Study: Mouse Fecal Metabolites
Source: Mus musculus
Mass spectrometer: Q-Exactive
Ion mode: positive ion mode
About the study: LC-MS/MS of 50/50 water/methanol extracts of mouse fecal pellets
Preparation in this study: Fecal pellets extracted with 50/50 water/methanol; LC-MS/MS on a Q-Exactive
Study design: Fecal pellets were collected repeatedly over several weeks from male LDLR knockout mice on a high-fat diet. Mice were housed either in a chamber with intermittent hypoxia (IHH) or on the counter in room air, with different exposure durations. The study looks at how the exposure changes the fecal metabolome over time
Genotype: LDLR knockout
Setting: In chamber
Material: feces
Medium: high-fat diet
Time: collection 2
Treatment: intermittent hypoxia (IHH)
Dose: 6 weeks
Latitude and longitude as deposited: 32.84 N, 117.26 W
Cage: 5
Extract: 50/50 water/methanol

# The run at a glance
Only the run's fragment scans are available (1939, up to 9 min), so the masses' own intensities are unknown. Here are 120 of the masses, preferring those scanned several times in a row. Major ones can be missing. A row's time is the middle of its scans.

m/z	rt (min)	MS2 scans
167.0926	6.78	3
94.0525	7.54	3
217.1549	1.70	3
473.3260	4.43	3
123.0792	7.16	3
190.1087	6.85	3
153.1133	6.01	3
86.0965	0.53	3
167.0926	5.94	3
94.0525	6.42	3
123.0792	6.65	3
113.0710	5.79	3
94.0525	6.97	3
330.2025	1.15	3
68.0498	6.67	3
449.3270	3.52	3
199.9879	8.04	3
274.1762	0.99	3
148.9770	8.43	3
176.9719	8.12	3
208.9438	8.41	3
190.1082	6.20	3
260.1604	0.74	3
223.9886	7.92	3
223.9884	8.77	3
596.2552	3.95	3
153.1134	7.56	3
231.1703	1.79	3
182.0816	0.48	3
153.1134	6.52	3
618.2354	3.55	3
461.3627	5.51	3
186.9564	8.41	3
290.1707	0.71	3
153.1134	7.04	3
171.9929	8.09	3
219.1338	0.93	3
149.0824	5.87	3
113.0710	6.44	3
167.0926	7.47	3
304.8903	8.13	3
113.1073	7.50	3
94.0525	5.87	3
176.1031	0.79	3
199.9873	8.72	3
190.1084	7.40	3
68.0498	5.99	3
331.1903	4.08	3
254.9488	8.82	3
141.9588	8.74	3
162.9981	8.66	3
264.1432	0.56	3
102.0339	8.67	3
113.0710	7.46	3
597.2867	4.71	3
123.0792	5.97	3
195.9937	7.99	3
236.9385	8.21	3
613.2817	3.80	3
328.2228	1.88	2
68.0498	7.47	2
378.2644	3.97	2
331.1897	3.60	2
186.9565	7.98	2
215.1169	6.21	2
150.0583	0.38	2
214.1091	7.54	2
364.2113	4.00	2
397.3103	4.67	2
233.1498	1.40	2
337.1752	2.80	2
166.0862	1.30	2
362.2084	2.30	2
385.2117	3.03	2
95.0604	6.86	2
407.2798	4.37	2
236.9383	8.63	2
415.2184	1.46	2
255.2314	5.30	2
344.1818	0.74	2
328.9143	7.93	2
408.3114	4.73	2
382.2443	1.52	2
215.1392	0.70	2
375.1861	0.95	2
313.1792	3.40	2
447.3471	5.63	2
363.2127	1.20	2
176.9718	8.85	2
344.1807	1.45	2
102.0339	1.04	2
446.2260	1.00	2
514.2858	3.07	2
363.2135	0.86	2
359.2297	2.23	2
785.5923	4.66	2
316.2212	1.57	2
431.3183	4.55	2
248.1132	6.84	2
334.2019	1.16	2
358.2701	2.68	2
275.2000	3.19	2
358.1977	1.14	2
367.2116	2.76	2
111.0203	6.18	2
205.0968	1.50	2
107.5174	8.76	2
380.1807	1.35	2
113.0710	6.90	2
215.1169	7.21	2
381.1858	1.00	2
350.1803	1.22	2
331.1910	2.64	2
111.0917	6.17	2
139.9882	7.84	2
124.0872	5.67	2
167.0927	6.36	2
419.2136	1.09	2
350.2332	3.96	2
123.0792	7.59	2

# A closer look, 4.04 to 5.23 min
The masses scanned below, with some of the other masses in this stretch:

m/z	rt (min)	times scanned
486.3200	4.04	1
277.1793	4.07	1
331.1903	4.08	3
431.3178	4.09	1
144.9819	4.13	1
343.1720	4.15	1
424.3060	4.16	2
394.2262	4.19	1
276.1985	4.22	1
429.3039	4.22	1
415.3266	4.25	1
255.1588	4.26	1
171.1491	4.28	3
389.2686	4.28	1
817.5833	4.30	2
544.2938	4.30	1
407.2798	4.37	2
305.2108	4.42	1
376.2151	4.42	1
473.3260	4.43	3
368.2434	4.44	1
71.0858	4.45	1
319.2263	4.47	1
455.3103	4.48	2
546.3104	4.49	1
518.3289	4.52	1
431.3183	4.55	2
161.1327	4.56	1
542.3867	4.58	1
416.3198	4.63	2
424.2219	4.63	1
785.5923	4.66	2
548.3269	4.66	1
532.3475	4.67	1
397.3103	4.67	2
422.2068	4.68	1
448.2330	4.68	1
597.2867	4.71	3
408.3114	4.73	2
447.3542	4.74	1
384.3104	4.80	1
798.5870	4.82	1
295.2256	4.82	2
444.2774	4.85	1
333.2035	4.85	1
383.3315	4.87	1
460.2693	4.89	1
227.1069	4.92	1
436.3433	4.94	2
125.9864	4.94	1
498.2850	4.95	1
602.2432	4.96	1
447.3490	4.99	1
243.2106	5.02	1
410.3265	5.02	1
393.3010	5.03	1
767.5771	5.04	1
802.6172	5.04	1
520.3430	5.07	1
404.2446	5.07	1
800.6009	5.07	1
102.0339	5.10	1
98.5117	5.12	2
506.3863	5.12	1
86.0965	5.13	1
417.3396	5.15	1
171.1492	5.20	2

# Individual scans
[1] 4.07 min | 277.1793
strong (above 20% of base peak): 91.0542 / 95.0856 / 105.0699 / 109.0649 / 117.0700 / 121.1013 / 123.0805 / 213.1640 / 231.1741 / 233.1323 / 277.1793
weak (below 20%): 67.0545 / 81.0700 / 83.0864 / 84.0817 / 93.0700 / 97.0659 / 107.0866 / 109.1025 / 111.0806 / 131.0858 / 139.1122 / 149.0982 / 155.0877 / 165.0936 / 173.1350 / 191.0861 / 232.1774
Precursor loses CH2O2 to 231.1741, CH2O2 + H2O to 213.1640. Small ions: 131.0858 C10H11+, 121.1013 C9H13+, 117.0700 C9H9+, 109.1025 C8H13+, 107.0866 C8H11+, 105.0699 C8H9+, 97.0659 C6H9O+, 95.0856 C7H11+, 93.0700 C7H9+, 91.0542 C7H7+, 84.0817 C5H10N+, 83.0864 C6H11+, 81.0700 C6H9+, 67.0545 C5H7+. Possible markers: 91.0542 (benzyl or tropylium), 84.0817 (lysine or pipecolate immonium).

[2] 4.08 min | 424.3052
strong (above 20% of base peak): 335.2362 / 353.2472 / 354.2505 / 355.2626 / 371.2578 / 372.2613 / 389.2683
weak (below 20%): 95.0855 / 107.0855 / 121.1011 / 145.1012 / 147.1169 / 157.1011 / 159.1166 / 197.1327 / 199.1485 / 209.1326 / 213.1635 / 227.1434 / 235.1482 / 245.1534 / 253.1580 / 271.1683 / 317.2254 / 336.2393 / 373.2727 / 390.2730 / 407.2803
[M+NH4]+ of C24H38O5; best candidate, uncertain: 3-alpha-7-beta-12-keto, CC(CCC(=O)O)C1CCC2C3C(O)CC4CC(O)CCC4(C)C3CC(=O)C12C. (p = 0.51).
Chance of each structure for C24H38O5 [M+NH4]+: 3-alpha-7-beta-12-keto, CC(CCC(=O)O)C1CCC2C3C(O)CC4CC(O)CCC4(C)C3CC(=O)C12C (51%); CC(CCC(=O)O)C1CCC2C3CC(O)C4CC(O)CCC4(C)C3CC(=O)C12C (4%); none of these (45%)
Peaks: 95.0855: C7H11+; 107.0855: C8H11+; 121.1011: C9H13+; 145.1012: C11H13+; 147.1169: C11H15+; 157.1011: C12H13+; 159.1166: C12H15+; 197.1327: C15H17+; 199.1485: C15H19+; 209.1326: C16H17+; 213.1635: C16H21+; 227.1434: C16H19O+; 335.2362: C24H31O+; 353.2472: C24H33O2+; 371.2578: C24H35O3+ (loss of 2 H2O + NH3); 389.2683: C24H37O4+ (loss of H2O + NH3); 407.2803: C24H39O5+ (loss of NH3)

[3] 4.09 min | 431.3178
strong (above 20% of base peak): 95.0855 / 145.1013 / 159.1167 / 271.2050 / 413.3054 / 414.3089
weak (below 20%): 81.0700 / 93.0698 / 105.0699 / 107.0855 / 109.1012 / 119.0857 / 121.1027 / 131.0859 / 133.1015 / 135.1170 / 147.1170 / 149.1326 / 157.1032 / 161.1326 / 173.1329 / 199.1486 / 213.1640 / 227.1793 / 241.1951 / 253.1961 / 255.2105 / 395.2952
[M+H-2H2O]+ of C27H46O6; probably CC(CCCC(CO)C(=O)O)C1CCC2C3C(O)CC4CC(O)CCC4(C)C3CC(O)C12C or a near isomer. (p = 0.90).
Chance of each structure for C27H46O6 [M+H-2H2O]+: CC(CCCC(CO)C(=O)O)C1CCC2C3C(O)CC4CC(O)CCC4(C)C3CC(O)C12C (32%); CC(CCC(O)C(C)C(=O)O)C1CCC2C3C(O)CC4CC(O)CCC4(C)C3CC(O)C12C (7%); CC(CC(O)CC(C)C1CCC2C3C(O)CC4CC(O)CCC4(C)C3CC(O)C12C)C(=O)O (4%); none of these (57%)
Peaks: 81.0700: C6H9+; 93.0698: C7H9+; 95.0855: C7H11+; 105.0699: C8H9+; 107.0855: C8H11+; 109.1012: C8H13+; 119.0857: C9H11+; 131.0859: C10H11+; 133.1015: C10H13+; 135.1170: C10H15+; 145.1013: C11H13+; 147.1170: C11H15+; 149.1326: C11H17+; 159.1167: C12H15+; 161.1326: C12H17+; 173.1329: C13H17+; 199.1486: C15H19+; 213.1640: C16H21+; 227.1793: C17H23+; 241.1951: C18H25+ (loss of C9H18O4); 253.1961: C19H25+ (loss of C8H18O4); 255.2105: C19H27+ (loss of C8H16O4); 271.2050: C19H27O+ (loss of C8H16O3); 395.2952: C27H39O2+ (loss of 2 H2O); 413.3054: C27H41O3+ (loss of H2O)

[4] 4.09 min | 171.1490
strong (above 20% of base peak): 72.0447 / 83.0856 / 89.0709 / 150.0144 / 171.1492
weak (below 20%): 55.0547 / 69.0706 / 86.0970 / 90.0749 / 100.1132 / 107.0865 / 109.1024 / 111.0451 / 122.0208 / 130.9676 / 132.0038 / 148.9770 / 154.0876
[M+H]+ of C9H18N2O; best candidate, uncertain: 3-Cyclohexyl-1,1-dimethylurea, CN(C)C(=O)NC1CCCCC1. (p = 0.62).
Chance of each structure for C9H18N2O [M+H]+: 3-Cyclohexyl-1,1-dimethylurea, CN(C)C(=O)NC1CCCCC1 (62%); none of these (38%)
Peaks: 55.0547: C4H7+ (loss of C5H12N2O); 72.0447: C3H6NO+ (loss of C6H13N); 83.0856: C6H11+ (loss of C3H8N2O); 86.0970: C5H12N+ (loss of C4H7NO); 89.0709: C3H9N2O+ (loss of C6H10); 100.1132: C6H14N+ (loss of C3H5NO); 171.1492: precursor

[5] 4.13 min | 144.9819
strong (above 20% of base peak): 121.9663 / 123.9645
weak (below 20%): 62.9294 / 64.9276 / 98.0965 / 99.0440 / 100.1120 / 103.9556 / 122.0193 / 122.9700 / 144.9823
Reads as inorganic or metal-containing ion. (p = 0.80)

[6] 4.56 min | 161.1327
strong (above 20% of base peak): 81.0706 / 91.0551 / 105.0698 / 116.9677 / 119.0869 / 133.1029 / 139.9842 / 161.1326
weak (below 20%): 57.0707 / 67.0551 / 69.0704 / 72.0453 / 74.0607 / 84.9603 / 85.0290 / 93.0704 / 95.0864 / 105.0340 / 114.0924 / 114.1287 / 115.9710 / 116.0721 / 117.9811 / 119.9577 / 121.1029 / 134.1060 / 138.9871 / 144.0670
The ion is C12H17+.

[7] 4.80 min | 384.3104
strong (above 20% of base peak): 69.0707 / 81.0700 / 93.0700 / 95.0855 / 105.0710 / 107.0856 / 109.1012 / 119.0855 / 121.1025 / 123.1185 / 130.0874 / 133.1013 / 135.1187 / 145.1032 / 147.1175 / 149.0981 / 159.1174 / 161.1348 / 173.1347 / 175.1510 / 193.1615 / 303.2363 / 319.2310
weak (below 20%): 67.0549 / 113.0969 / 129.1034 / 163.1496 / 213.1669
Ion formula probably C22H42NO4+. (p = 0.78).
Peaks: 67.0549: C5H7+; 69.0707: C5H9+; 81.0700: C6H9+; 93.0700: C7H9+; 95.0855: C7H11+; 105.0710: C8H9+; 107.0856: C8H11+; 109.1012: C8H13+; 113.0969: C7H13O+; 119.0855: C9H11+; 121.1025: C9H13+; 133.1013: C10H13+; 147.1175: C11H15+; 159.1174: C12H15+

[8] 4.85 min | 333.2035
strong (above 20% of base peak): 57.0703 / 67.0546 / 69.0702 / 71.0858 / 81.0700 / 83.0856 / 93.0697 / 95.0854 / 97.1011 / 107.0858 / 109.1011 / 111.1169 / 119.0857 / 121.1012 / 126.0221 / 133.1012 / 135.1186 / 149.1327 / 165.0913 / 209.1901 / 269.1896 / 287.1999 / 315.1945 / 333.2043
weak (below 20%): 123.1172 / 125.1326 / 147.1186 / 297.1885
Ion C20H29O4+, likely [M+H]+ of C20H28O4; structure open. (p = 0.84).
Chance of each structure for C20H28O4 [M+H]+: Gibberellin A12, C=C1CC23CC1CCC2C1(C)CCCC(C)(C(=O)O)C1C3C(=O)O (19%); none of these (81%)
Peaks: 57.0703: C4H9+; 67.0546: C5H7+; 69.0702: C5H9+; 71.0858: C5H11+; 81.0700: C6H9+; 83.0856: C6H11+; 93.0697: C7H9+; 95.0854: C7H11+; 97.1011: C7H13+; 107.0858: C8H11+; 109.1011: C8H13+; 111.1169: C8H15+; 119.0857: C9H11+; 121.1012: C9H13+; 123.1172: C9H15+; 125.1326: C9H17+; 133.1012: C10H13+; 149.1327: C11H17+ (loss of C9H12O4); 165.0913: C10H13O2+ (loss of C10H16O2); 209.1901: C14H25O+ (loss of C6H4O3); 269.1896: C19H25O+ (loss of CH2O2 + H2O); 287.1999: C19H27O2+ (loss of CH2O2); 315.1945: C20H27O3+ (loss of H2O); 333.2043: precursor

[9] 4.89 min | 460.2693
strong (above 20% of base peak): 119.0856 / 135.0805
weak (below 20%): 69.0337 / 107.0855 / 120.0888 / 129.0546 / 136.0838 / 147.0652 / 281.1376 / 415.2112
Small ions: 119.0856 C9H11+. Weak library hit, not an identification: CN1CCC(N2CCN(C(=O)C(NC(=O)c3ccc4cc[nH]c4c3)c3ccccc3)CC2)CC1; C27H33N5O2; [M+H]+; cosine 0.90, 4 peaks.

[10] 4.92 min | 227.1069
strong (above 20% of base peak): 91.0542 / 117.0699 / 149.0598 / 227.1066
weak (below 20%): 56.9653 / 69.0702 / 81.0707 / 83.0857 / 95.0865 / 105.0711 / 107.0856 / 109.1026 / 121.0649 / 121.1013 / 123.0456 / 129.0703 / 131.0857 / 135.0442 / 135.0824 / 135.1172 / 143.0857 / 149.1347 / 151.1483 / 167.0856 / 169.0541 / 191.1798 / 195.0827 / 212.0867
Ion formula probably C15H15O2+. (p = 0.89).
Peaks: 69.0702: C5H9+ (loss of C10H6O2); 81.0707: C6H9+ (loss of C9H6O2); 91.0542: C7H7+ (loss of C8H8O2); 95.0865: C7H11+ (loss of C8H4O2); 105.0711: C8H9+ (loss of C7H6O2); 107.0856: C8H11+ (loss of C7H4O2); 117.0699: C9H9+ (loss of C6H6O2); 121.0649: C8H9O+ (loss of C7H6O); 129.0703: C10H9+ (loss of C5H6O2); 131.0857: C10H11+ (loss of C5H4O2); 135.0442: C8H7O2+ (loss of C7H8); 143.0857: C11H11+ (loss of C4H4O2); 149.0598: C9H9O2+ (loss of C6H6); 167.0856: C13H11+ (loss of C2H4O2); 227.1066: precursor

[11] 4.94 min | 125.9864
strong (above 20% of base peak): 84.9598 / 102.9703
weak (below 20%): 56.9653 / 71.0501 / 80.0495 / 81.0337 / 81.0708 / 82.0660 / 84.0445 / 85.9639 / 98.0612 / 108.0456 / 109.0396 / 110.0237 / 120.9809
Probably not a sample metabolite as such: calcium adduct ion, CaC3H4NO2+. (p = 0.65)

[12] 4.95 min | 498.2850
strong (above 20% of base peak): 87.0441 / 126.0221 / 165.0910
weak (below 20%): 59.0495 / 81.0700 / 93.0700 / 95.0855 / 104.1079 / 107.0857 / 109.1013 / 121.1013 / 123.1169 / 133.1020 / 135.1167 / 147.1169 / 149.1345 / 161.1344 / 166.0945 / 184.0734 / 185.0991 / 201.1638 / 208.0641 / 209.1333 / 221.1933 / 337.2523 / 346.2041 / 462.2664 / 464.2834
Ion C26H44NO6S+, likely [M+H]+ of C26H43NO6S; structure open. (p = 0.83).
Chance of each structure for C26H43NO6S [M+H]+: Cc1c(C)c2c(c(C)c1O)CCC(C)(CCCC(C)CCCC(C)C(=O)NCCS(=O)(=O)O)O2 (in silico) (15%); none of these (85%)
Peaks: 59.0495: C3H7O+; 81.0700: C6H9+; 87.0441: C4H7O2+; 95.0855: C7H11+; 107.0857: C8H11+; 109.1013: C8H13+; 121.1013: C9H13+; 123.1169: C9H15+; 126.0221: C2H8NO3S+; 147.1169: C11H15+; 165.0910: C10H13O2+; 201.1638: C15H21+; 208.0641: C7H14NO4S+; 337.2523: C24H33O+; 462.2664: C26H40NO4S+ (loss of 2 H2O)

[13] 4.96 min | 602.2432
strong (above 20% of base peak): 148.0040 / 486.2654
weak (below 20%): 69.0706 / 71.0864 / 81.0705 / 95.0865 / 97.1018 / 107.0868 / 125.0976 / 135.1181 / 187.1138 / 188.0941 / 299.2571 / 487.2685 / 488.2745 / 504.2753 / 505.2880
[M+Na]+ of C26H45NO9S2; probably taurodeoxycholic acid 3-sulfate, CC(CCC(=O)NCCS(=O)(=O)O)C1CCC2C3CCC4CC(OS(=O)(=O)O)CCC4(C)C3CC(O)C12C or a near isomer. (p = 0.90). Class: Steroids and steroid derivatives.
Chance of each structure for C26H45NO9S2 [M+Na]+: taurodeoxycholic acid 3-sulfate, CC(CCC(=O)NCCS(=O)(=O)O)C1CCC2C3CCC4CC(OS(=O)(=O)O)CCC4(C)C3CC(O)C12C (32%); Taurochenodeoxycholic acid 3-sulfate, CC(CCC(=O)NCCS(=O)(=O)O)C1CCC2C3C(O)CC4CC(OS(=O)(=O)O)CCC4(C)C3CCC12C (8%); Taurochenodeoxycholic acid 7-sulfate, CC(CCC(=O)NCCS(=O)(=O)O)C1CCC2C3C(OS(=O)(=O)O)CC4CC(O)CCC4(C)C3CCC12C (5%); none of these (55%)
Peaks: 71.0864: C5H11+; 81.0705: C6H9+; 95.0865: C7H11+; 107.0868: C8H11+; 299.2571: C18H35O3+; 504.2753: C26H43NNaO5S+ (loss of H2O4S)

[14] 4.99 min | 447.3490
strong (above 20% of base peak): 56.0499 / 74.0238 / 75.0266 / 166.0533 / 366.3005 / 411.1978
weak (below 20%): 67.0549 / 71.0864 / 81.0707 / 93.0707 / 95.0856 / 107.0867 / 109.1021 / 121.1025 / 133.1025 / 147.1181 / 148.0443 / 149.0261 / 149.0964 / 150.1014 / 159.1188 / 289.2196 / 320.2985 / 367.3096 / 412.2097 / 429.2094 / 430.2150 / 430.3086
Ion formula probably C28H47O4+. This scan alone may not settle the call. Much of the strong signal is not assigned to this ion.

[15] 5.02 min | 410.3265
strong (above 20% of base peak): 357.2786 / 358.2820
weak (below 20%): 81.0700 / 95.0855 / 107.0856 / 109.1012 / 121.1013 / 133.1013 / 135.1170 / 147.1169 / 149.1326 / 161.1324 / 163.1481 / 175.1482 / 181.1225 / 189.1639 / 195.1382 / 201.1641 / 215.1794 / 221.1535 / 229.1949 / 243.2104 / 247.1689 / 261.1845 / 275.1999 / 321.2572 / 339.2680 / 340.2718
[M+NH4]+, C24H40O4, CC(CCC(=O)O)C1CCC2C3CCC4CC(O)CCC4(C)C3CC(O)C12C, Deoxycholic acid [level 2] The spectrum does not separate it from ChenoDeoxyCholic acid (CC(CCC(=O)O)C1CCC2C3C(O)CC4CC(O)CCC4(C)C3CCC12C).
Peaks: 81.0700: C6H9+; 95.0855: C7H11+; 107.0856: C8H11+; 109.1012: C8H13+; 121.1013: C9H13+; 133.1013: C10H13+; 135.1170: C10H15+; 147.1169: C11H15+; 149.1326: C11H17+; 161.1324: C12H17+; 163.1481: C12H19+; 175.1482: C13H19+; 181.1225: C11H17O2+; 189.1639: C14H21+; 195.1382: C12H19O2+; 201.1641: C15H21+; 215.1794: C16H23+; 221.1535: C14H21O2+ (loss of C10H23NO2); 321.2572: C24H33+; 339.2680: C24H35O+; 357.2786: C24H37O2+ (loss of 2 H2O + NH3)

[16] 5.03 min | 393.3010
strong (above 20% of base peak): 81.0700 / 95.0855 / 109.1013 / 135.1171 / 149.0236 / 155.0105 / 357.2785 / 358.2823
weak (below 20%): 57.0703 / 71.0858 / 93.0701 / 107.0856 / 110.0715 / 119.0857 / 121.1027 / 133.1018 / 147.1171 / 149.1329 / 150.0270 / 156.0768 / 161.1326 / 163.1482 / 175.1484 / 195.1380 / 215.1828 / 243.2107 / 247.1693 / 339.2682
Elutes with scan 15, and together they fit one molecule, C24H40O4, as [M+NH4]+ there and [M+H]+ here. That would make the ion C24H41O4+.
Chance of each structure: Hyodeoxycholic acid, CC(CCC(=O)O)C1CCC2C3CC(O)C4CC(O)CCC4(C)C3CCC12C as [M+H]+ (7%); 1beta,3alpha-Dihydroxy-5beta-cholan-24-oic Acid, CC(CCC(=O)O)C1CCC2C3CCC4CC(O)CC(O)C4(C)C3CCC12C as [M+H]+ (6%); Deoxycholic acid, CC(CCC(=O)O)C1CCC2C3CCC4CC(O)CCC4(C)C3CC(O)C12C as [M+H]+ (6%); CC(CCC(=O)O)C1CCC(C)C2C(O)CC3CC(O)CCC3(C)C2CC(O)C1 as [M+H-H2O]+ (6%); CC(CCC(=O)O)C1CCC2C3CCC4CC(O)CCC4(C)C3C(O)CC12C as [M+H]+ (5%); none of these (70%)
Peaks: 57.0703: C4H9+; 71.0858: C5H11+; 81.0700: C6H9+; 93.0701: C7H9+; 95.0855: C7H11+; 107.0856: C8H11+; 109.1013: C8H13+; 119.0857: C9H11+; 133.1018: C10H13+; 135.1171: C10H15+; 147.1171: C11H15+; 149.0236: C8H5O3+; 149.1329: C11H17+; 161.1326: C12H17+; 163.1482: C12H19+; 175.1484: C13H19+; 195.1380: C12H19O2+ (loss of C12H22O2); 243.2107: C18H27+ (loss of C6H14O4); 247.1693: C16H23O2+ (loss of C8H18O2); 339.2682: C24H35O+ (loss of 3 H2O); 357.2785: C24H37O2+ (loss of 2 H2O)

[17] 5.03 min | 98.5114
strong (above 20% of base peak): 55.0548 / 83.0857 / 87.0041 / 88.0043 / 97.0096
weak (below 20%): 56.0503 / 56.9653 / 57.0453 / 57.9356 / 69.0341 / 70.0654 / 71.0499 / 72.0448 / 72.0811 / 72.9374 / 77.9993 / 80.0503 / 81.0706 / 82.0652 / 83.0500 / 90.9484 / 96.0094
Unassigned.

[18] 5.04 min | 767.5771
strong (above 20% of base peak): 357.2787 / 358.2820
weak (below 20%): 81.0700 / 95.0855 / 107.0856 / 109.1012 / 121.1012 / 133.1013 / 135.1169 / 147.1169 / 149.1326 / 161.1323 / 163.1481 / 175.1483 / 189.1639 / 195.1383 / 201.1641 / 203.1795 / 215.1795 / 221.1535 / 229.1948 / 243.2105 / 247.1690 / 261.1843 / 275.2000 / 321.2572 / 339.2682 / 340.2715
[M+H]+ of C48H78O7; a weak lead is CC(CCC(=O)OC1CCC2(C)C(CCC3C2CC(O)C2(C)C(C(C)CCC(=O)O)CCC32)C1)C1CCC2C3CCC4CC(O)CCC4(C)C3CC(O)C12C or something close to it. (p = 0.51).
Peaks: 81.0700: C6H9+; 95.0855: C7H11+; 107.0856: C8H11+; 109.1012: C8H13+; 121.1012: C9H13+; 135.1169: C10H15+; 147.1169: C11H15+; 149.1326: C11H17+; 161.1323: C12H17+; 163.1481: C12H19+; 175.1483: C13H19+; 189.1639: C14H21+; 195.1383: C12H19O2+; 201.1641: C15H21+; 215.1795: C16H23+; 221.1535: C14H21O2+; 229.1948: C17H25+; 243.2105: C18H27+; 247.1690: C16H23O2+; 275.2000: C18H27O2+; 321.2572: C24H33+; 339.2682: C24H35O+; 357.2787: C24H37O2+

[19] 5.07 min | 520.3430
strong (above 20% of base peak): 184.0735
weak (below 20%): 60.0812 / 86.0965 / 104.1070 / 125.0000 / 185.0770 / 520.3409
Probably LPC 18:2, C26H50NO7P, as [M+H]+. (p = 0.83).
Peaks: 86.0965: C5H12N+; 104.1070: C5H14NO+; 125.0000: C2H6O4P+; 184.0735: C5H15NO4P+; 520.3409: precursor

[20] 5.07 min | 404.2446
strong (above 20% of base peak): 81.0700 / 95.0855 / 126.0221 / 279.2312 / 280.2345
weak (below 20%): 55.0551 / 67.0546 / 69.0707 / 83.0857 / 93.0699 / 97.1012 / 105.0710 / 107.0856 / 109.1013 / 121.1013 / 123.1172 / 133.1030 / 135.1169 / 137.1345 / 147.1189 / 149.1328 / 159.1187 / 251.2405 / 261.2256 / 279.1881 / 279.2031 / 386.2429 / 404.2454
A weak lead: FA 18:2;O amide of taurine, C20H37NO5S, [M+H]+. (p = 0.68).
Peaks: 67.0546: C5H7+; 69.0707: C5H9+; 81.0700: C6H9+; 83.0857: C6H11+; 93.0699: C7H9+; 95.0855: C7H11+; 97.1012: C7H13+; 107.0856: C8H11+; 109.1013: C8H13+; 121.1013: C9H13+; 123.1172: C9H15+; 126.0221: C2H8NO3S+; 135.1169: C10H15+; 149.1328: C11H17+; 279.2312: C18H31O2+ (loss of C2H7NO3S); 404.2454: precursor

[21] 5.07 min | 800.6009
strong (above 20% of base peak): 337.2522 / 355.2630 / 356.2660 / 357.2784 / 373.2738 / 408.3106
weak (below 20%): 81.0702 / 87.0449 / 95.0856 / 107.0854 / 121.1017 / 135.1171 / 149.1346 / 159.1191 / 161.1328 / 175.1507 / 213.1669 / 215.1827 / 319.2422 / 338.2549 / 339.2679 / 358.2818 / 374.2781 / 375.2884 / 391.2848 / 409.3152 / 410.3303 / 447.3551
Ion formula probably C48H82NO8+. This ion alone may not settle the call. (p = 0.74).
Peaks: 81.0702: C6H9+; 87.0449: C4H7O2+; 95.0856: C7H11+; 107.0854: C8H11+; 121.1017: C9H13+; 135.1171: C10H15+; 161.1328: C12H17+; 319.2422: C24H31+; 337.2522: C24H33O+; 339.2679: C24H35O+; 355.2630: C24H35O2+; 357.2784: C24H37O2+; 373.2738: C24H37O3+; 375.2884: C24H39O3+; 391.2848: C24H39O4+; 408.3106: C24H42NO4+

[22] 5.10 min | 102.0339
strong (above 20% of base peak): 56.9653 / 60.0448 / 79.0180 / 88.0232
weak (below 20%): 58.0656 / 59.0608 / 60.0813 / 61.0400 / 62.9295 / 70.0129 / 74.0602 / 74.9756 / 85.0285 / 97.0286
Unassigned.

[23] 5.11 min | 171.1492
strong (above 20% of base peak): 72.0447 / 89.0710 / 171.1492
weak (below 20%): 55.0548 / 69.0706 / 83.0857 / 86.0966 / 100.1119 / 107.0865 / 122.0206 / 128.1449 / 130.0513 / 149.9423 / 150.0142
Ion C9H19N2O+, likely [M+H]+ of C9H18N2O; structure open. (p = 0.87).
Chance of each structure for C9H18N2O [M+H]+: 3-Cyclohexyl-1,1-dimethylurea, CN(C)C(=O)NC1CCCCC1 (16%); none of these (84%)
Peaks: 55.0548: C4H7+ (loss of C5H12N2O); 72.0447: C3H6NO+ (loss of C6H13N); 83.0857: C6H11+ (loss of C3H8N2O); 86.0966: C5H12N+ (loss of C4H7NO); 89.0710: C3H9N2O+ (loss of C6H10); 100.1119: C6H14N+ (loss of C3H5NO); 171.1492: precursor

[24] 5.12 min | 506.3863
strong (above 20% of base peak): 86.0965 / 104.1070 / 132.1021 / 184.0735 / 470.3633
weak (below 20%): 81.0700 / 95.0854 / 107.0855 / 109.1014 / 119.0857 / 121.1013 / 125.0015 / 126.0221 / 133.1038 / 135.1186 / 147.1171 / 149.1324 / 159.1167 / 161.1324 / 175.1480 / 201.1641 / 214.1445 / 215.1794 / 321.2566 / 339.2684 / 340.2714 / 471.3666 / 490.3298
Precursor loses 2 H2O to 470.3633. Small ions: 161.1324 C12H17+, 159.1167 C12H15+, 149.1324 C11H17+, 147.1171 C11H15+, 121.1013 C9H13+, 119.0857 C9H11+, 109.1014 C8H13+, 107.0855 C8H11+, 104.1070 C5H14NO+, 95.0854 C7H11+, 86.0965 C5H12N+, 81.0700 C6H9+. Possible markers: 104.1070 (choline).

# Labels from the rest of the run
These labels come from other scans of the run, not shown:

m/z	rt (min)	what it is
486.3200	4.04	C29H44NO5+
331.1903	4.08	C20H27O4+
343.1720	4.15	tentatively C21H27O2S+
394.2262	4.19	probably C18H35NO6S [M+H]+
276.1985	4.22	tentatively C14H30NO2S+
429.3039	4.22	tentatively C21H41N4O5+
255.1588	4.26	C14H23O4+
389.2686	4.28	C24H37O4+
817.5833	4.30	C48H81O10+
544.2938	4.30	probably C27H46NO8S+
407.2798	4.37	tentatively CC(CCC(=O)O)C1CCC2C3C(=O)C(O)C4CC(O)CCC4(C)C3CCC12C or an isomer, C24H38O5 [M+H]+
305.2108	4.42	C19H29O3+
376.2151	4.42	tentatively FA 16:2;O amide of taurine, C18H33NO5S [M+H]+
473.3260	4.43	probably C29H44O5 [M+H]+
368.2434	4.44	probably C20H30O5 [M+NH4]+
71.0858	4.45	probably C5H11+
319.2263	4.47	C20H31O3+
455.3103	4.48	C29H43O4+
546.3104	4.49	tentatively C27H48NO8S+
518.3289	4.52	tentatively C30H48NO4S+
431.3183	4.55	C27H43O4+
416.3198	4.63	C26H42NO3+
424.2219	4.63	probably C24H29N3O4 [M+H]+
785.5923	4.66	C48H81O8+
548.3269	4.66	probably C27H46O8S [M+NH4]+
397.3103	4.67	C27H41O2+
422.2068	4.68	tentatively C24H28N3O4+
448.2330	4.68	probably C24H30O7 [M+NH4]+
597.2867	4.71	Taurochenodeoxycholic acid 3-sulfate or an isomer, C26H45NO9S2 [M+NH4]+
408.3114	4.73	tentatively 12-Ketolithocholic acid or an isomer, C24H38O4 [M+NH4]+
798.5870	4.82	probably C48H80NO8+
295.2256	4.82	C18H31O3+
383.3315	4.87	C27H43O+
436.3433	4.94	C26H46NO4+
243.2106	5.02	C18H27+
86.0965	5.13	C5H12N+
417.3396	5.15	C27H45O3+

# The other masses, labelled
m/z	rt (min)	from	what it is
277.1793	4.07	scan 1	no label
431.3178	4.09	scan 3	likely CC(CCCC(CO)C(=O)O)C1CCC2C3C(O)CC4CC(O)CCC4(C)C3CC(O)C12C or an isomer, C27H46O6 [M+H-2H2O]+
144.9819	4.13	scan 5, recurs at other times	probably an inorganic or metal-containing ion (perhaps background, or a peak's tail)
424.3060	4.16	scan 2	tentatively 3-alpha-7-beta-12-keto, C24H38O5 [M+NH4]+
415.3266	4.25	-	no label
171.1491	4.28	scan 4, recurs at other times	tentatively 3-Cyclohexyl-1,1-dimethylurea, C9H18N2O [M+H]+ (perhaps background, or a peak's tail)
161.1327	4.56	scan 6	probably C12H17+
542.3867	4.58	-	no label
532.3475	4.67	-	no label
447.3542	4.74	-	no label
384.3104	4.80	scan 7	tentatively C22H42NO4+
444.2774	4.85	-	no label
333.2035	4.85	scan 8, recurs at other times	probably C20H28O4 [M+H]+ (perhaps background, or a peak's tail)
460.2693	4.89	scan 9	no label
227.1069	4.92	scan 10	tentatively C15H15O2+
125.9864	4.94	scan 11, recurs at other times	probably a calcium adduct ion (perhaps background, or a peak's tail)
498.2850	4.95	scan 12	probably C26H43NO6S [M+H]+
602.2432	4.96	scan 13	likely taurodeoxycholic acid 3-sulfate or an isomer, C26H45NO9S2 [M+Na]+
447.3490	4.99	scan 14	tentatively C28H47O4+ (the spectrum may be mixed)
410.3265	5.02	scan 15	putatively Deoxycholic acid or an isomer, C24H40O4 [M+NH4]+
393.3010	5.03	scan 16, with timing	probably [M+H]+ of the molecule that gives 410.3265 (putatively Deoxycholic acid or an isomer)
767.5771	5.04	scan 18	tentatively CC(CCC(=O)OC1CCC2(C)C(CCC3C2CC(O)C2(C)C(C(C)CCC(=O)O)CCC32)C1)C1CCC2C3CCC4CC(O)CCC4(C)C3CC(O)C12C or an isomer, C48H78O7 [M+H]+
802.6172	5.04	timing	probably [2M+NH4]+ of the molecule that gives 410.3265 (putatively Deoxycholic acid or an isomer)
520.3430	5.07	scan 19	likely LPC 18:2, C26H50NO7P [M+H]+
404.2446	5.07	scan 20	tentatively FA 18:2;O amide of taurine, C20H37NO5S [M+H]+
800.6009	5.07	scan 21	tentatively C48H82NO8+
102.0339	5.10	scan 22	no label
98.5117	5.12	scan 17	no label
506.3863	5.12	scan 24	no label
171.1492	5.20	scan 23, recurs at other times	probably C9H18N2O [M+H]+ (perhaps background, or a peak's tail)

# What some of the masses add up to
- At 5.02 min, 3 masses probably come from one molecule, putatively Deoxycholic acid or an isomer (C24H40O4): 410.3265 [M+NH4]+, 393.3010 [M+H]+ and 802.6172 [2M+NH4]+.